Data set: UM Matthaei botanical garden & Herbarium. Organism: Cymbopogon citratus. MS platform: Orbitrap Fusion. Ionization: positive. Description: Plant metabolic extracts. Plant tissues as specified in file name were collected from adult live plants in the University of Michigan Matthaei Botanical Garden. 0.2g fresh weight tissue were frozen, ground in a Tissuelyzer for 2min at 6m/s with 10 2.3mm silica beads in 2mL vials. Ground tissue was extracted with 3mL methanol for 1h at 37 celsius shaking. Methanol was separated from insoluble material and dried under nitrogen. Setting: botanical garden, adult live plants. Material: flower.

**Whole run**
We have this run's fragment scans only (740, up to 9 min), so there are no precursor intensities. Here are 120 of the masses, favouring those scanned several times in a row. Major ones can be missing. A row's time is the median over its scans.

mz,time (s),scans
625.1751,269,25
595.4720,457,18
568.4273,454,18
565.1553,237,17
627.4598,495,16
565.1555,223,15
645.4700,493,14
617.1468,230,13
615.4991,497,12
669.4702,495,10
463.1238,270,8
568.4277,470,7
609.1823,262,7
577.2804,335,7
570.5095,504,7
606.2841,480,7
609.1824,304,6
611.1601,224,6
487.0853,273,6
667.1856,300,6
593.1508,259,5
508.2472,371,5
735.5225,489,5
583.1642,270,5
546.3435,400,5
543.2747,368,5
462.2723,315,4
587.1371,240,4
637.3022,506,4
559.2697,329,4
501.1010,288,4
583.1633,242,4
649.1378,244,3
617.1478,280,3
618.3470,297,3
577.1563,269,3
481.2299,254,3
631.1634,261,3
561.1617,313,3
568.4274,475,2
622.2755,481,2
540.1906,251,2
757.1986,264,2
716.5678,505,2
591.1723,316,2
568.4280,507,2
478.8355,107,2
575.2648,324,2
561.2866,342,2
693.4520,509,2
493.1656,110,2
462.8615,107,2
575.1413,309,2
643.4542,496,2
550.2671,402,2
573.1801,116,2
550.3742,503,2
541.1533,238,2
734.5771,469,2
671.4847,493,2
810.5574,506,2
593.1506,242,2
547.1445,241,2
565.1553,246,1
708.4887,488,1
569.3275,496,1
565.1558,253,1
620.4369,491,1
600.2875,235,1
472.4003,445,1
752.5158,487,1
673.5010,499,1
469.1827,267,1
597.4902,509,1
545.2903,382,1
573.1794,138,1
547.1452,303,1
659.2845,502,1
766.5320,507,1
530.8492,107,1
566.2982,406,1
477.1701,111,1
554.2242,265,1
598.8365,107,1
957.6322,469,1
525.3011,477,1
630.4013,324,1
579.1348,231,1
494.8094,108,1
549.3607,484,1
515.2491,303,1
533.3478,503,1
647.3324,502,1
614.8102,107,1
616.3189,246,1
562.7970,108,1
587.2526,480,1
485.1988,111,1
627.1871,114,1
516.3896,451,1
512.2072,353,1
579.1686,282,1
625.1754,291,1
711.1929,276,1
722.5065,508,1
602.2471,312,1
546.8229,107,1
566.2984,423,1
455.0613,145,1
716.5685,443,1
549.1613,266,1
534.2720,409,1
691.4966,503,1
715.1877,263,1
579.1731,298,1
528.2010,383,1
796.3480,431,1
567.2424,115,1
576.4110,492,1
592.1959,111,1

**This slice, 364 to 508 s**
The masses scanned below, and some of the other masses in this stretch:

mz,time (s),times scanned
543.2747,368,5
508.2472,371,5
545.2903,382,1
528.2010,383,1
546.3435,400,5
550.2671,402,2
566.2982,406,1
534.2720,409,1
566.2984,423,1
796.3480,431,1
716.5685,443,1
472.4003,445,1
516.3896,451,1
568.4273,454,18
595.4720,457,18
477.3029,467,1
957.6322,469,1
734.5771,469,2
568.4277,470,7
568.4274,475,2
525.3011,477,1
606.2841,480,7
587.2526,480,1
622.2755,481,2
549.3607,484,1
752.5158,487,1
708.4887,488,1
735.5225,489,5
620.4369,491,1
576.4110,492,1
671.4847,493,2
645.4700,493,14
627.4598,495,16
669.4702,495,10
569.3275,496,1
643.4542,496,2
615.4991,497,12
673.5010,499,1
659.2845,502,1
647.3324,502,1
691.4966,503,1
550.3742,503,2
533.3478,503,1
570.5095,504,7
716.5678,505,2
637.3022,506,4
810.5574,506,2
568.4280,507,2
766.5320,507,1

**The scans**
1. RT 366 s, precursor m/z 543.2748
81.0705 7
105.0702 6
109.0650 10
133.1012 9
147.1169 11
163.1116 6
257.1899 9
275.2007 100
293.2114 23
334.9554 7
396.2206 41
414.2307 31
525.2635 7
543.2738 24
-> Losses from the precursor: C5H7NO3 to 414.2307. Small ions: 147.1169 C11H15+, 133.1012 C10H13+, 109.0650 C7H9O+, 105.0702 C8H9+, 81.0705 C6H9+. Ranked ion formulas (unconfirmed): C26H43N2O8S+ 0.19. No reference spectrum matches.

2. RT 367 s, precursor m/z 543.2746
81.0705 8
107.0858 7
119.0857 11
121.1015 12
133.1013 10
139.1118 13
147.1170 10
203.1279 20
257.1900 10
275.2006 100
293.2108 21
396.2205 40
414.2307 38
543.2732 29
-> Losses from the precursor: C5H7NO3 to 414.2307. Small ions: 147.1170 C11H15+, 133.1013 C10H13+, 121.1015 C9H13+, 119.0857 C9H11+, 107.0858 C8H11+, 81.0705 C6H9+. Ranked ion formulas (unconfirmed): C27H44O9P+ 0.38; C26H43N2O8S+ 0.36. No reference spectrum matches.

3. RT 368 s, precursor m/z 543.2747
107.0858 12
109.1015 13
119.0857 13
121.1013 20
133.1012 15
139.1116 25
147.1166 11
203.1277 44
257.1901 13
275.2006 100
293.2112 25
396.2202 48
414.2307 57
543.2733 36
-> Losses from the precursor: C5H7NO3 to 414.2307. Small ions: 147.1166 C11H15+, 133.1012 C10H13+, 121.1013 C9H13+, 119.0857 C9H11+, 109.1015 C8H13+, 107.0858 C8H11+. Ranked ion formulas (unconfirmed): C26H43N2O8S+ 0.36. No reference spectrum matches.

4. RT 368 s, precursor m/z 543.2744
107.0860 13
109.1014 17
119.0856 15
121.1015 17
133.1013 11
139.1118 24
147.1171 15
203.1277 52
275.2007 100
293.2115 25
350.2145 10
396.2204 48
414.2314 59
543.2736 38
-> Losses from the precursor: C5H7NO3 to 414.2314. Small ions: 147.1171 C11H15+, 133.1013 C10H13+, 121.1015 C9H13+, 119.0856 C9H11+, 109.1014 C8H13+, 107.0860 C8H11+. Ranked ion formulas (unconfirmed): C26H43N2O8S+ 0.44; C27H44O9P+ 0.35. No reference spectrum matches.

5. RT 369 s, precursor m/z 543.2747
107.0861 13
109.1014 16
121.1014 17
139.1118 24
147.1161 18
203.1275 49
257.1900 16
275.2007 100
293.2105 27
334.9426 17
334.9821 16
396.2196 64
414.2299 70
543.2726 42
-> Small ions: 121.1014 C9H13+, 109.1014 C8H13+, 107.0861 C8H11+. No confident formula. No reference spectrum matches.

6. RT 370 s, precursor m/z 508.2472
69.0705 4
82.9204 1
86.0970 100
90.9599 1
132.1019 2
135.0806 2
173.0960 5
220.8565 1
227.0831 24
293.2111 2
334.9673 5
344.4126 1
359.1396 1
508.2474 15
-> Small ions: 86.0970 C5H12N+. Commonly read as 86.0970 (leucine or isoleucine immonium), though other structures fit. Ranked ion formulas (unconfirmed): C26H39NO7P+ 0.13. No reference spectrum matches.

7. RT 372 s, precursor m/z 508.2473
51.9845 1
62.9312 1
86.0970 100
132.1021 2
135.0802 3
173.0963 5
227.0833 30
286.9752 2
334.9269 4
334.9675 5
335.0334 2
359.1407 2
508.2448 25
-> Small ions: 86.0970 C5H12N+. Commonly read as 86.0970 (leucine or isoleucine immonium), though other structures fit. Ranked ion formulas (unconfirmed): C26H39NO7P+ 0.09. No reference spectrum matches.

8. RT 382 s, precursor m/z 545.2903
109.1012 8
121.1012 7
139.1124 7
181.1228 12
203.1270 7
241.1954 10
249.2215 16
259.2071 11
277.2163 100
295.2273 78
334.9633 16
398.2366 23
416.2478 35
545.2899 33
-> Losses from the precursor: C5H7NO3 to 416.2478. Small ions: 139.1124 C9H15O+, 121.1012 C9H13+, 109.1012 C8H13+. No confident formula. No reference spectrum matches.

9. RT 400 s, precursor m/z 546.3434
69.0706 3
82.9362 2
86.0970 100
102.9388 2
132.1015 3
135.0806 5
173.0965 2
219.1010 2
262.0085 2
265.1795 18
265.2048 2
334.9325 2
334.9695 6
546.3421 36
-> Tentative composition C31H48NO7+. (p = 0.68).
Annotated peaks:
  546.3421: C31H48NO7+ precursor
  265.1795: C16H25O3+
  135.0806: C9H11O+
  86.0970: C5H12N+

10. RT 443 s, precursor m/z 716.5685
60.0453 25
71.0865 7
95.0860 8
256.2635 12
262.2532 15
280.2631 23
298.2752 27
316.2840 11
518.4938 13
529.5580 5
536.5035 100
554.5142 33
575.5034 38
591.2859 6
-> Ion C40H78NO9+, likely [M+H]+ of C40H77NO9; structure open. (p = 0.97).
Annotated peaks:
  575.5034: C37H67O4+
  554.5142: C34H68NO4+
  536.5035: C34H66NO3+
  518.4938: C34H64NO2+
  316.2840: C18H38NO3+
  298.2752: C18H36NO2+
  280.2631: C18H34NO+
  262.2532: C18H32N+
  256.2635: C16H34NO+
  95.0860: C7H11+
  71.0865: C5H11+
  60.0453: C2H6NO+

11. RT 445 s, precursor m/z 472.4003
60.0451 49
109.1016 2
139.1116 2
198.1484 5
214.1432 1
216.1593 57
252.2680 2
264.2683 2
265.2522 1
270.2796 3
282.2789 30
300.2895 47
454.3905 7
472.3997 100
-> Tentatively the lipid Cer 27:1;O4 (C27H53NO5, [M+H]+). (p = 0.67).
Annotated peaks:
  472.3997: C27H54NO5+ precursor
  454.3905: C27H52NO4+ loss of H2O
  300.2895: C18H38NO2+
  282.2789: C18H36NO+
  270.2796: C17H36NO+
  216.1593: C11H22NO3+
  198.1484: C11H20NO2+
  60.0451: C2H6NO+

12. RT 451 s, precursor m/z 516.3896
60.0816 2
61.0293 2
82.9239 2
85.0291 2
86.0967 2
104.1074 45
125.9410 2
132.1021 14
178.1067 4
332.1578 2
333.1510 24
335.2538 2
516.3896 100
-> Tentatively LDGCC 18:1, CCCCCCCCC=CCCCCCCCC(=O)OCC(O)COC(OCC[N+](C)(C)C)C(=O)[O-] or a related isomer (C28H53NO7, [M+H]+). (p = 0.60).
Annotated peaks:
  516.3896: C28H54NO7+ precursor
  178.1067: C7H16NO4+
  132.1021: C6H14NO2+
  104.1074: C5H14NO+
  86.0967: C5H12N+
  85.0291: C4H5O2+
  61.0293: C2H5O2+
  60.0816: C3H10N+

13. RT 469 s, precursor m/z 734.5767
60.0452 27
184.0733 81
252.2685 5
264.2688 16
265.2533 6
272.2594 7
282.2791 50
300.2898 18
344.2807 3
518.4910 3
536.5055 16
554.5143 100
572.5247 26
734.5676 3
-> Losses from the precursor: C6H10O5 to 572.5247, C6H12O6 to 554.5143. Small ions: 60.0452 C2H6NO+. No confident formula. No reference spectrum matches.

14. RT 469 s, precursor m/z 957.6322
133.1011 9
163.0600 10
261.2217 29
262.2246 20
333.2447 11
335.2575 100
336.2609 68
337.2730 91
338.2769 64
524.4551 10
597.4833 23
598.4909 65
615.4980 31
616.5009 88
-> Small ions: 133.1011 C10H13+. No confident formula. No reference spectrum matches.

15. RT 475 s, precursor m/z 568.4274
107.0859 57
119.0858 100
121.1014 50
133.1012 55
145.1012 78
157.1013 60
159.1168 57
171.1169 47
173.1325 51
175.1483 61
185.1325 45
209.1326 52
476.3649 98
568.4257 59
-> Small ions: 173.1325 C13H17+, 171.1169 C13H15+, 159.1168 C12H15+, 157.1013 C12H13+, 145.1012 C11H13+, 133.1012 C10H13+, 121.1014 C9H13+, 119.0858 C9H11+, 107.0859 C8H11+. Ranked ion formulas (unconfirmed): C36H59NO2P+ 0.14. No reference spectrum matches.

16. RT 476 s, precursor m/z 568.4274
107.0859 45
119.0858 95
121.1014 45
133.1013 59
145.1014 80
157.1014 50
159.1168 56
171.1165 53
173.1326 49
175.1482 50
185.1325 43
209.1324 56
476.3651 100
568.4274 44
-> Small ions: 173.1326 C13H17+, 171.1165 C13H15+, 159.1168 C12H15+, 157.1014 C12H13+, 145.1014 C11H13+, 133.1013 C10H13+, 121.1014 C9H13+, 119.0858 C9H11+, 107.0859 C8H11+. Ranked ion formulas (unconfirmed): C36H59NO2P+ 0.14. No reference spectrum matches.

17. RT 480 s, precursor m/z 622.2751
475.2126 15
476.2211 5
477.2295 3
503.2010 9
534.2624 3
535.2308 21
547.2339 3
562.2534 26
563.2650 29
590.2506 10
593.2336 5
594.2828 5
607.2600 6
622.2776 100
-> Losses from the precursor: CO to 594.2828, CH4O to 590.2506, C2H4O2 to 562.2534. No confident formula. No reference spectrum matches.

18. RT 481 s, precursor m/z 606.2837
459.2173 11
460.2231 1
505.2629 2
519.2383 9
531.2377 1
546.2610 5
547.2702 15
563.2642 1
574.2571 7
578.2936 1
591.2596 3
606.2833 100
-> Losses from the precursor: CH4O to 574.2571, C2H4O2 to 546.2610. No confident formula. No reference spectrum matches.

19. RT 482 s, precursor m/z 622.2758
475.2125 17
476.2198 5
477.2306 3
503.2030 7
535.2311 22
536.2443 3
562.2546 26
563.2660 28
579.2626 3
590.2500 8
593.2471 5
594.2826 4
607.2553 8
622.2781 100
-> Losses from the precursor: CO to 594.2826, CH4O to 590.2500, C2H4O2 to 562.2546, C6H10O4 to 476.2198. Ranked ion formulas (unconfirmed): C33H40N3O9+ 0.08. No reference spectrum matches.

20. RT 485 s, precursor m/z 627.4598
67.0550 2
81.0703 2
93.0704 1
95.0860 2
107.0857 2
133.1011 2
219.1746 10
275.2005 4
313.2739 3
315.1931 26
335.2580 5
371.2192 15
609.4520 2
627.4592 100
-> Tentative composition C37H64NaO6+.
Annotated peaks:
  627.4592: C37H64NaO6+ precursor
  609.4520: C37H62NaO5+ loss of H2O
  371.2192: C21H32NaO4+
  335.2580: C21H35O3+
  315.1931: C18H28NaO3+
  313.2739: C19H37O3+
  275.2005: C18H27O2+
  219.1746: C15H23O+
  133.1011: C10H13+
  107.0857: C8H11+
  95.0860: C7H11+
  93.0704: C7H9+
  81.0703: C6H9+
  67.0550: C5H7+

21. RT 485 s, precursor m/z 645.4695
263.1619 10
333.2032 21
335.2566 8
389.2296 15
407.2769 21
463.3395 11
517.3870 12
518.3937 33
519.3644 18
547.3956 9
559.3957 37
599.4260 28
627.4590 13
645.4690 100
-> Ion C37H66NaO7+, likely [M+Na]+ of C37H66O7; structure open. (p = 0.89).
Annotated peaks:
  645.4690: C37H66NaO7+ precursor
  627.4590: C37H64NaO6+ loss of H2O
  599.4260: C35H60NaO6+ loss of C2H6O
  559.3957: C32H56NaO6+ loss of C5H10O
  547.3956: C31H56NaO6+ loss of C6H10O
  519.3644: C29H52NaO6+
  463.3395: C26H48NaO5+
  407.2769: C22H40NaO5+
  389.2296: C21H34NaO5+
  335.2566: C19H36NaO3+
  333.2032: C18H30NaO4+
  263.1619: C14H24NaO3+

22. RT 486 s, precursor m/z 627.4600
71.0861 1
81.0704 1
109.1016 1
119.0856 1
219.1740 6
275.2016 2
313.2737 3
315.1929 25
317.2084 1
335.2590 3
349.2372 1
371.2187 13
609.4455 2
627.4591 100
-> Tentative composition C37H64NaO6+.
Annotated peaks:
  627.4591: C37H64NaO6+ precursor
  371.2187: C21H32NaO4+
  349.2372: C21H33O4+
  335.2590: C21H35O3+
  315.1929: C18H28NaO3+
  313.2737: C19H37O3+
  275.2016: C18H27O2+
  219.1740: C15H23O+
  109.1016: C8H13+
  81.0704: C6H9+

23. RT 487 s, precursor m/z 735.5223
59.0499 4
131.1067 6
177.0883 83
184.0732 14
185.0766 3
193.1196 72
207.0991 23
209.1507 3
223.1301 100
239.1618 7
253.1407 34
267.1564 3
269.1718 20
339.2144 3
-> Ranked ion formulas (unconfirmed): C37H76NaO12+ 0.27. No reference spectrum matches.

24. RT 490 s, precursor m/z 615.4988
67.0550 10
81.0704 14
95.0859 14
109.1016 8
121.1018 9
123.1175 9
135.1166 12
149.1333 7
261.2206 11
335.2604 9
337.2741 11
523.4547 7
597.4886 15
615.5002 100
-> Tentative composition C39H67O5+.
Annotated peaks:
  615.5002: C39H67O5+ precursor
  597.4886: C39H65O4+ loss of H2O
  337.2741: C21H37O3+
  261.2206: C18H29O+
  149.1333: C11H17+
  135.1166: C10H15+
  123.1175: C9H15+
  121.1018: C9H13+
  109.1016: C8H13+
  95.0859: C7H11+
  81.0704: C6H9+
  67.0550: C5H7+

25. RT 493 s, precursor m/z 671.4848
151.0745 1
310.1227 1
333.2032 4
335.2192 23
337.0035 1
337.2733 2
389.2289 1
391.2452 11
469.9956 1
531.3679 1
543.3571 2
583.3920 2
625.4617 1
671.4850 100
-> Ion C39H68NaO7+, likely [M+Na]+ of C39H68O7; structure open. This scan alone may not settle the call. (p = 0.77).
Annotated peaks:
  671.4850: C39H68NaO7+ precursor
  391.2452: C21H36NaO5+
  389.2289: C21H34NaO5+
  335.2192: C18H32NaO4+
  333.2032: C18H30NaO4+

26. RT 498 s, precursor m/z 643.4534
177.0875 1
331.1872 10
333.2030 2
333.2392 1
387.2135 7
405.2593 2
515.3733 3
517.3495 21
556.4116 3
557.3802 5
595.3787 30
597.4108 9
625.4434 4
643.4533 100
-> Tentative composition C37H64NaO7+. (p = 0.51).
Annotated peaks:
  643.4533: C37H64NaO7+ precursor
  625.4434: C37H62NaO6+ loss of H2O
  597.4108: C35H58NaO6+ loss of C2H6O
  557.3802: C32H54NaO6+ loss of C5H10O
  517.3495: C29H50NaO6+
  387.2135: C21H32NaO5+
  333.2392: C19H34NaO3+
  333.2030: C18H30NaO4+
  331.1872: C18H28NaO4+

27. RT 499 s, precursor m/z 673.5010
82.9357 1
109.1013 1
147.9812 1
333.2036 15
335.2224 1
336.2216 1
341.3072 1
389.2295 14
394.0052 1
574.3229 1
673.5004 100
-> Tentative composition C39H70NaO7+. (p = 0.67).
Annotated peaks:
  673.5004: C39H70NaO7+ precursor
  389.2295: C21H34NaO5+
  335.2224: C20H31O4+
  333.2036: C18H30NaO4+
  109.1013: C8H13+

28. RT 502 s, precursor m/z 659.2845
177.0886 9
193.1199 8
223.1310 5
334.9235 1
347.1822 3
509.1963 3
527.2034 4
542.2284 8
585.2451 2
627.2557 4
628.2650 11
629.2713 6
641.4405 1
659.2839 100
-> Ion C37H40N4NaO6+, likely [M+Na]+ of C37H40N4O6; structure open. Another ion of the same compound would help confirm this. (p = 0.91).
Annotated peaks:
  659.2839: C37H40N4NaO6+ precursor
  629.2713: C36H38N4NaO5+ loss of CH2O
  628.2650: C36H37N4NaO5+•
  627.2557: C36H36N4NaO5+ loss of CH4O
  585.2451: C34H34N4NaO4+ loss of C3H6O2
  347.1822: C18H28NaO5+
  223.1310: C11H20NaO3+
  193.1199: C10H18NaO2+
  177.0886: C9H14NaO2+

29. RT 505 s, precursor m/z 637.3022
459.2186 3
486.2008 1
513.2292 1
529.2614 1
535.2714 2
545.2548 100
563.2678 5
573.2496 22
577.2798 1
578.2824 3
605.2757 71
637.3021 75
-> Comes out with scan 28, and the two masses fit one molecule, C37H40N4O6, as [M+Na]+ there and [M+H]+ here. So this ion is probably C37H41N4O6+.
Annotated peaks:
  637.3021: C37H41N4O6+ precursor
  605.2757: C36H37N4O5+ loss of CH4O
  573.2496: C35H33N4O4+
  563.2678: C34H35N4O4+ loss of C3H6O2
  545.2548: C34H33N4O3+ loss of C3H8O3
Structure candidates for C37H40N4O6 [M+H]+, most likely first:
  C=Cc1c(C)c2cc3nc(c(CC(=O)OC)c4nc(cc5[nH]c(cc1[nH]2)c(C)c5CC)C(C)=C4C(=O)OC)C(=CCC(=O)OC)C3C 19%
  C=Cc1c(C)c2cc3nc(c(CCC(=O)OC)c4nc(cc5[nH]c(cc1[nH]2)c(C)c5CC)C(C)=C4C(=O)OC)C(CCC(=O)O)=C3C 3%
  none of these 78%

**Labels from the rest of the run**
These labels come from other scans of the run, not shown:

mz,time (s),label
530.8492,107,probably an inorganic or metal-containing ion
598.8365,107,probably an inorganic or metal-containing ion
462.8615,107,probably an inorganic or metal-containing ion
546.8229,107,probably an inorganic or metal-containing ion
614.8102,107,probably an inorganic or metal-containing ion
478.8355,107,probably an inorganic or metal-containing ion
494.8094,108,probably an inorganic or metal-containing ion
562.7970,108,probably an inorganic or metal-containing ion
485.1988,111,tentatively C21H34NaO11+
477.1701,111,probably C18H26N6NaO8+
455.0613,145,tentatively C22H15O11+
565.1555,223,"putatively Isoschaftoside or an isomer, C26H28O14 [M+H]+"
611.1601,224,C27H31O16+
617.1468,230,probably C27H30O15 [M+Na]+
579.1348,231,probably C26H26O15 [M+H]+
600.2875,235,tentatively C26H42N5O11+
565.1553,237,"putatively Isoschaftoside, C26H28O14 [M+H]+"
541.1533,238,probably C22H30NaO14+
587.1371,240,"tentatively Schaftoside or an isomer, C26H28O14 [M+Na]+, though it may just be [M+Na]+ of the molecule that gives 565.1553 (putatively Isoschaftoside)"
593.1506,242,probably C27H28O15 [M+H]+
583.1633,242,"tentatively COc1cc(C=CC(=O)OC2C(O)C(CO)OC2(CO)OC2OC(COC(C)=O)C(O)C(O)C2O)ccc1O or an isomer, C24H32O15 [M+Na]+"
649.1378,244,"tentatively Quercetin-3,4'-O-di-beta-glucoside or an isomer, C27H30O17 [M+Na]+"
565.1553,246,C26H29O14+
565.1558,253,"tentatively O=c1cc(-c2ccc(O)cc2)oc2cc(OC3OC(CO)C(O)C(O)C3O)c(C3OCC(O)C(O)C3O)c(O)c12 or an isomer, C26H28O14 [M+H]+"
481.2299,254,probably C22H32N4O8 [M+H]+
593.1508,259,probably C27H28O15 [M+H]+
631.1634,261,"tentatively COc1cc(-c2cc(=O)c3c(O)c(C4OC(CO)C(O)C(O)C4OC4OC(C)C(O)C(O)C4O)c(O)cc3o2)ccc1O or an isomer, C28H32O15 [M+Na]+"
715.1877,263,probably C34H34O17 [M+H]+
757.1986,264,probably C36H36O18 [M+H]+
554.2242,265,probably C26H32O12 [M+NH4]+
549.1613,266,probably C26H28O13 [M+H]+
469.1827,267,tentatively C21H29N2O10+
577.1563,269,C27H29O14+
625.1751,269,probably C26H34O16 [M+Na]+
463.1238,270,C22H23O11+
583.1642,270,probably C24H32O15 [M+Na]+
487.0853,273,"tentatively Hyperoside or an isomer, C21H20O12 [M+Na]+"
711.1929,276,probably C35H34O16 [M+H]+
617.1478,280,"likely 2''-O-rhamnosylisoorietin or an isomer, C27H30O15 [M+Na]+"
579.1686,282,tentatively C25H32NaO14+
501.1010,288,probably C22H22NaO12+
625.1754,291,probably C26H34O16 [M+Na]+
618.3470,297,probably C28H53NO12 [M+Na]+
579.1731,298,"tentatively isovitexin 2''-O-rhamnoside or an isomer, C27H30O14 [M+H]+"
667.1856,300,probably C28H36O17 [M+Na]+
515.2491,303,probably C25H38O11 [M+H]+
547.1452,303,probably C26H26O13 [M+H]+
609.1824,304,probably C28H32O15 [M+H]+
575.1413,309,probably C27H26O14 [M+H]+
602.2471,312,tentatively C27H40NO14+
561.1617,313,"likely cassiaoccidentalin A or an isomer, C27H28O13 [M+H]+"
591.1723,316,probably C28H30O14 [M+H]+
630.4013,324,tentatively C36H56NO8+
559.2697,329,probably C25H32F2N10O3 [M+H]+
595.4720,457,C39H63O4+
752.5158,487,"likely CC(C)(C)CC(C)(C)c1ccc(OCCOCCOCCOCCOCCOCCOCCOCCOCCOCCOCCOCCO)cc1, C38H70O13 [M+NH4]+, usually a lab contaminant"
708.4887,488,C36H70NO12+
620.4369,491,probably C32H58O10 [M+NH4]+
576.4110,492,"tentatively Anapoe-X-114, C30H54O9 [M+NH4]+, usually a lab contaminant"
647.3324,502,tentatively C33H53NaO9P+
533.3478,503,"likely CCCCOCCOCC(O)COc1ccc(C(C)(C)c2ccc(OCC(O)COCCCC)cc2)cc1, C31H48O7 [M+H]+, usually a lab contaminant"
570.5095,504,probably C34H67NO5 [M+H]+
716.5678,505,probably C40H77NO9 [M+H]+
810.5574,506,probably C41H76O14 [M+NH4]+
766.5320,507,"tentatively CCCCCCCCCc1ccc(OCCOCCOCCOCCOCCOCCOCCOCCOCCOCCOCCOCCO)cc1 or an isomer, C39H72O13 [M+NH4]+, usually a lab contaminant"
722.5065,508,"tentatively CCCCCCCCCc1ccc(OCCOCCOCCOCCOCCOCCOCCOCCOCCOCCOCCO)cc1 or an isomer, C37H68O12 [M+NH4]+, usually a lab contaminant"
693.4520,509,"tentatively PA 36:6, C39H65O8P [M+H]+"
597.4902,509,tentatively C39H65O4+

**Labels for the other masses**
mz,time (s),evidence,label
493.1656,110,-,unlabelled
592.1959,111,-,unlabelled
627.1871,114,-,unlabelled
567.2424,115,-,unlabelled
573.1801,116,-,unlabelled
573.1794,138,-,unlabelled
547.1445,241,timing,probably [M+H-H2O]+ of the molecule that gives 565.1553 (putatively Isoschaftoside)
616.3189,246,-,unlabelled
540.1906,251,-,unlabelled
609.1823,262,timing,probably [M+H]+ of the molecule that gives 631.1634 (C28H32O15)
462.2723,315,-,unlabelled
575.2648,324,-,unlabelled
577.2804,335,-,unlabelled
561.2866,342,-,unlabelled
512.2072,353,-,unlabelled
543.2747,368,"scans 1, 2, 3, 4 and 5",unlabelled
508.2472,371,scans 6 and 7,unlabelled
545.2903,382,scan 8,unlabelled
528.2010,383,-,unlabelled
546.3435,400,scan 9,tentatively C31H48NO7+
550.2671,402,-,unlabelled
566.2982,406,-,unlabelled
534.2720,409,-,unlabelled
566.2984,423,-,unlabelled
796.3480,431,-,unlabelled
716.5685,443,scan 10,probably C40H77NO9 [M+H]+
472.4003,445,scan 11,"tentatively Cer 27:1;O4, C27H53NO5 [M+H]+"
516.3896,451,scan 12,"tentatively LDGCC 18:1 or an isomer, C28H53NO7 [M+H]+"
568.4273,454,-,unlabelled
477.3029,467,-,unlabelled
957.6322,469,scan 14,unlabelled
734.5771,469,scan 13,unlabelled
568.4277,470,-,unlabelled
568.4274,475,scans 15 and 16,unlabelled
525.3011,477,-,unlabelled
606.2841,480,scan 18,unlabelled
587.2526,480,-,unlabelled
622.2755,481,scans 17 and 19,unlabelled
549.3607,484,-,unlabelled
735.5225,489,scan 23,unlabelled
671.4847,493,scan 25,probably C39H68O7 [M+Na]+
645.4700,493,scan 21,probably C37H66O7 [M+Na]+
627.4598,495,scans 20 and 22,tentatively C37H64NaO6+
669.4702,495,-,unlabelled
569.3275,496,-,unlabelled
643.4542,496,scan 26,tentatively C37H64NaO7+
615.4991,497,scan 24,tentatively C39H67O5+
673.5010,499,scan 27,tentatively C39H70NaO7+
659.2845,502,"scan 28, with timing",probably [M+Na]+ of the molecule that gives 637.3022 (C37H40N4O6)
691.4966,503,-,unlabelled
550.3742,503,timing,"probably [M+NH4]+ of the molecule that gives 533.3478 (C31H48O7), usually a lab contaminant"
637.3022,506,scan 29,probably C37H40N4O6 [M+H]+
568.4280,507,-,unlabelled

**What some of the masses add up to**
- At 237 s, 2 masses probably come from one molecule, putatively Isoschaftoside (C26H28O14): 565.1553 [M+H]+ and 547.1445 [M+H-H2O]+.
- At 261 s, 2 masses probably come from one molecule, tentatively COc1cc(-c2cc(=O)c3c(O)c(C4OC(CO)C(O)C(O)C4OC4OC(C)C(O)C(O)C4O)c(O)cc3o2)ccc1O or an isomer (C28H32O15): 631.1634 [M+Na]+ and 609.1823 [M+H]+.
- At 503 s, 2 masses probably come from one molecule, likely CCCCOCCOCC(O)COc1ccc(C(C)(C)c2ccc(OCC(O)COCCCC)cc2)cc1 (C31H48O7), usually a lab contaminant: 533.3478 [M+H]+ and 550.3742 [M+NH4]+.
- At 506 s, 2 masses probably come from one molecule, C37H40N4O6: 637.3022 [M+H]+ and 659.2845 [M+Na]+.